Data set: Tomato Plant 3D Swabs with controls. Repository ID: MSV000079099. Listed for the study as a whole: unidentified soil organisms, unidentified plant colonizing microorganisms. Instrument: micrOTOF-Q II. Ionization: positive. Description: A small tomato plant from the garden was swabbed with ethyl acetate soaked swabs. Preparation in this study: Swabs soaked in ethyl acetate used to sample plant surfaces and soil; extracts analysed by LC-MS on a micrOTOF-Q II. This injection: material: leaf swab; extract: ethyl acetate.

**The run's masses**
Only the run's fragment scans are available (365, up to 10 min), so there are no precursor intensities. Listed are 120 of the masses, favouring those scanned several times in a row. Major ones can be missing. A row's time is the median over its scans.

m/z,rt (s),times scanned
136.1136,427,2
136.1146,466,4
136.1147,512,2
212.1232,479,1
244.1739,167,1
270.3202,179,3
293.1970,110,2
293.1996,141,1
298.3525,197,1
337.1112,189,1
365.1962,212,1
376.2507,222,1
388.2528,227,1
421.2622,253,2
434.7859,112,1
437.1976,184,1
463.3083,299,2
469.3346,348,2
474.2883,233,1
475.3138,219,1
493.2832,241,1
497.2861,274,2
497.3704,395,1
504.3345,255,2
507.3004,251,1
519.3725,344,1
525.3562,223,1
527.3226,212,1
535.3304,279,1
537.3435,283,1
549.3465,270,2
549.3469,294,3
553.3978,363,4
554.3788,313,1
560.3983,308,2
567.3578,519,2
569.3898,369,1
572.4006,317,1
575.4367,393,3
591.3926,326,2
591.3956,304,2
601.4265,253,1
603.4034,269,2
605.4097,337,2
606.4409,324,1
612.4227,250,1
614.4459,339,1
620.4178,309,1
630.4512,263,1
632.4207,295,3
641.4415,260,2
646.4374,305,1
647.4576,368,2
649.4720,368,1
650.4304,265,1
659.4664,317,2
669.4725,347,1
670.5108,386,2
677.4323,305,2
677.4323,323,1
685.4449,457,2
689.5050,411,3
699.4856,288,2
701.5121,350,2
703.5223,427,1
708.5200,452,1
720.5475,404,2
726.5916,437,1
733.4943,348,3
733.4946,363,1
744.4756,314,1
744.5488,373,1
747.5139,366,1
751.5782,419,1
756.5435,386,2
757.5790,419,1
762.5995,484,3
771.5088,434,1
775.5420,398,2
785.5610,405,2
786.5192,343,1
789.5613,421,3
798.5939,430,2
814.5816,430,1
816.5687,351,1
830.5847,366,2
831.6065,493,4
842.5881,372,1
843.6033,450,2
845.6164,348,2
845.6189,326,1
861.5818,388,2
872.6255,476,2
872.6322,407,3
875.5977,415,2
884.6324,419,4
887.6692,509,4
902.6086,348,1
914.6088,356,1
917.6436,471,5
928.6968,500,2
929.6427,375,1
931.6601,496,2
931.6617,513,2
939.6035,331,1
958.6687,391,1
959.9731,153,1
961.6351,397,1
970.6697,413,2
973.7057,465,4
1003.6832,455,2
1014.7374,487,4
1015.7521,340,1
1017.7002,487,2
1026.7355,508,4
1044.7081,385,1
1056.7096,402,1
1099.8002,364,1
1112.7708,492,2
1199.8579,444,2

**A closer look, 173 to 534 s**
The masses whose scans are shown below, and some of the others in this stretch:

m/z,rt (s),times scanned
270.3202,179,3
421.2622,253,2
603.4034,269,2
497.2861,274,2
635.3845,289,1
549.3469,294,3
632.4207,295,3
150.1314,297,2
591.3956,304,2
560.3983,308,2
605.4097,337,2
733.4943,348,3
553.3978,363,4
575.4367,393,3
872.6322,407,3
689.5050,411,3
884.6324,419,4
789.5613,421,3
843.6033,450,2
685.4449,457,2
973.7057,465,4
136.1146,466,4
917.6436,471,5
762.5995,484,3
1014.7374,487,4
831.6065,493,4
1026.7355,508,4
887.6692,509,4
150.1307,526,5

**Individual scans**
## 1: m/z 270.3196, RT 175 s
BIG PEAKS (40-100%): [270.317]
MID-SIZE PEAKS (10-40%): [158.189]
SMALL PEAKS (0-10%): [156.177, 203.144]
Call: Ion formula C18H40N+; adduct and structure open. This scan alone may not settle the call. Confidence 0.90.
Peaks: 156.177 C10H22N+; 158.189 C10H24N+; 270.317 precursor
Structure candidates for C18H40N [M]+, most likely first: 0.38 Dimethyldioctylammonium, CCCCCCCC[N+](C)(C)CCCCCCCC; 0.62 not listed

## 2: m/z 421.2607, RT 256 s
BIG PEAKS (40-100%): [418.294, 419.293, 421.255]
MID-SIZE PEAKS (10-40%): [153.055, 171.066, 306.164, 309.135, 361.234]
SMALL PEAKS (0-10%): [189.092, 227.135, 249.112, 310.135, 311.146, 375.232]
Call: Tentative composition C22H38NaO6+. This scan alone may not settle the call. Much of the strong signal is not assigned to this ion.

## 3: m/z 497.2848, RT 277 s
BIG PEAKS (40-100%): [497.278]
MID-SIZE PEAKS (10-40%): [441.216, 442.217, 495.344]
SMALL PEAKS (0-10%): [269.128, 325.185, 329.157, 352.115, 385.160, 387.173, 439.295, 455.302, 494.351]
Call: [M+Na]+ of C28H43O4P; best candidate, uncertain: bis(2,4-ditert-butylphenyl) hydrogen phosphate, CC(C)(C)c1ccc(OP(=O)(O)Oc2ccc(C(C)(C)C)cc2C(C)(C)C)c(C(C)(C)C)c1. This ion alone may not settle the call. Confidence 0.52.
Peaks: 269.128 C12H23NaO3P+; 385.160 C20H27NaO4P+; 441.216 C24H35NaO4P+ loss of C4H8; 497.278 precursor

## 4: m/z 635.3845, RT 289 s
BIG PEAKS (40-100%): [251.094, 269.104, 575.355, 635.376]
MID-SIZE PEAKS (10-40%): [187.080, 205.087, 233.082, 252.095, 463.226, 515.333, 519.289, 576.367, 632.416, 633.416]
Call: Ion C33H56NaO10+, likely [M+Na]+ of C33H56O10; structure open. Confidence 0.73.
Peaks: 205.087 C12H13O3+; 233.082 C13H13O4+; 251.094 C13H15O5+; 515.333 C29H48NaO6+; 519.289 C27H44NaO8+; 575.355 C31H52NaO8+ loss of C2H4O2; 635.376 precursor

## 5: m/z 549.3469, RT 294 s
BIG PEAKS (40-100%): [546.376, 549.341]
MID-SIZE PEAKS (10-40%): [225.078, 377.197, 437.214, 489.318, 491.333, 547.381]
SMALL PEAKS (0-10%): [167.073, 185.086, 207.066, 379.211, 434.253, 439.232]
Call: Ion C29H50NaO8+, likely [M+Na]+ of C29H50O8; structure open. This scan alone may not settle the call. Confidence 0.76.
Peaks: 167.073 C9H11O3+; 207.066 C11H11O4+; 225.078 C11H13O5+; 377.197 C19H30NaO6+; 437.214 C21H34NaO8+; 489.318 C27H46NaO6+ loss of C2H4O2; 491.333 C27H48NaO6+ loss of C2H2O2; 549.341 precursor

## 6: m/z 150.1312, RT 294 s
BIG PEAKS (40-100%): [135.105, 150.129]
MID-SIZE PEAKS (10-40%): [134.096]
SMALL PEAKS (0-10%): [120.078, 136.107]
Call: Tentative composition C10H16N+. Confidence 0.90.
Peaks: 134.096 C9H12N+ loss of CH4; 150.129 precursor

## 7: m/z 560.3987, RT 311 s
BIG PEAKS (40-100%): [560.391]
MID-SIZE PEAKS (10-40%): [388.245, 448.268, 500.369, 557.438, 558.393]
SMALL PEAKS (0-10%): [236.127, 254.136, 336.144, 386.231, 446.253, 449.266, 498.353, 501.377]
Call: Tentative composition C31H55NNaO6+. This scan alone may not settle the call. Confidence 0.72.
Peaks: 254.136 C11H21NNaO4+; 336.144 C15H23NNaO6+; 386.231 C21H33NNaO4+; 388.245 C21H35NNaO4+; 446.253 C23H37NNaO6+; 448.268 C23H39NNaO6+; 498.353 C29H49NNaO4+ loss of C2H6O2; 500.369 C29H51NNaO4+ loss of C2H4O2; 560.391 precursor

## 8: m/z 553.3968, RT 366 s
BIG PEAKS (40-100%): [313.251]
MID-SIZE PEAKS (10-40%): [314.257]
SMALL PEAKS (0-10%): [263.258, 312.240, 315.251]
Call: Tentative composition C30H58NaO5S+. This scan alone may not settle the call. Confidence 0.59.
Peaks: 315.251 C18H35O4+
Structure candidates for C30H58O5S [M+Na]+, most likely first: 0.20 Didodecyl 3,3'-sulphinylbispropionate, CCCCCCCCCCCCOC(=O)CC[S+]([O-])CCC(=O)OCCCCCCCCCCCC; 0.80 not listed

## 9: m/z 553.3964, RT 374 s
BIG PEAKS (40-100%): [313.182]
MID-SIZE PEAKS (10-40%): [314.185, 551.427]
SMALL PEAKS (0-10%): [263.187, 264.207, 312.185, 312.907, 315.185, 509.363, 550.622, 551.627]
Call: Tentative composition C30H58NaO5S+. This scan alone may not settle the call. Confidence 0.67.
Peaks: 263.187 C13H27O5+
Structure candidates for C30H58O5S [M+Na]+, most likely first: 0.24 Didodecyl 3,3'-sulphinylbispropionate, CCCCCCCCCCCCOC(=O)CC[S+]([O-])CCC(=O)OCCCCCCCCCCCC; 0.76 not listed

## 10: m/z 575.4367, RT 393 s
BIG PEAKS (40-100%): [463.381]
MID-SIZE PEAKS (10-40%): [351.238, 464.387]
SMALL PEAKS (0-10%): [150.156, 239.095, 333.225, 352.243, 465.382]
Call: Tentative composition C33H60NaO6+. This scan alone may not settle the call. Confidence 0.67.
Structure candidates for C33H60O6 [M+Na]+, most likely first: 0.19 tris(2-ethylhexyl) cyclohexane-1,2,4-tricarboxylate, CCCCC(CC)COC(=O)C1CCC(C(=O)OCC(CC)CCCC)C(C(=O)OCC(CC)CCCC)C1; 0.06 tris(2-ethylhexyl) cyclohexane-1,3,5-tricarboxylate, CCCCC(CC)COC(=O)C1CC(C(=O)OCC(CC)CCCC)CC(C(=O)OCC(CC)CCCC)C1; 0.75 not listed

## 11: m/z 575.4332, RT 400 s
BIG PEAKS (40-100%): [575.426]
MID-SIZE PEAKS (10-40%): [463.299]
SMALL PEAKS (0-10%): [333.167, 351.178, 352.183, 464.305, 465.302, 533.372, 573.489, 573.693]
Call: Tentative composition C33H60NaO6+. This scan alone may not settle the call.

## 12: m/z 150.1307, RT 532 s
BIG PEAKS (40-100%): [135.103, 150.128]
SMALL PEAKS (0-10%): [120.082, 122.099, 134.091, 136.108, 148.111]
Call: Tentative composition C10H16N+. Confidence 0.90.
Peaks: 120.082 C8H10N+ loss of C2H6; 150.128 precursor

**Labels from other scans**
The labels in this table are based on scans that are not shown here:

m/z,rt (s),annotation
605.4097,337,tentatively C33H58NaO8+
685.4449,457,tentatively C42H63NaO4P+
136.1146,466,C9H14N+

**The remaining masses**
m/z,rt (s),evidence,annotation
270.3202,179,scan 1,probably C18H40N+
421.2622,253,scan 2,tentatively C22H38NaO6+ (the spectrum may be mixed)
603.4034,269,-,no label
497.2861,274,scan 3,"tentatively bis(2,4-ditert-butylphenyl) hydrogen phosphate, C28H43O4P [M+Na]+, usually a lab contaminant"
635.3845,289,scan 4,probably C33H56O10 [M+Na]+
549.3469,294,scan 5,probably C29H50O8 [M+Na]+
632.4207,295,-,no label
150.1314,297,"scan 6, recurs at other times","tentatively C10H16N+ (perhaps background, or a peak's tail)"
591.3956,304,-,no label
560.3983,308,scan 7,tentatively C31H55NNaO6+
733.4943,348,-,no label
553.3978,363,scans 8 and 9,tentatively C30H58NaO5S+
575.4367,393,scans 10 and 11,tentatively C33H60NaO6+
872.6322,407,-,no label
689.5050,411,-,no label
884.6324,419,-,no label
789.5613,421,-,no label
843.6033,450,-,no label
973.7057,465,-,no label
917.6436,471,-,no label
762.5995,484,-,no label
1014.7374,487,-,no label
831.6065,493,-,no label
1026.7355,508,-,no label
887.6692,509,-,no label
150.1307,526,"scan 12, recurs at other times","tentatively C10H16N+ (perhaps background, or a peak's tail)"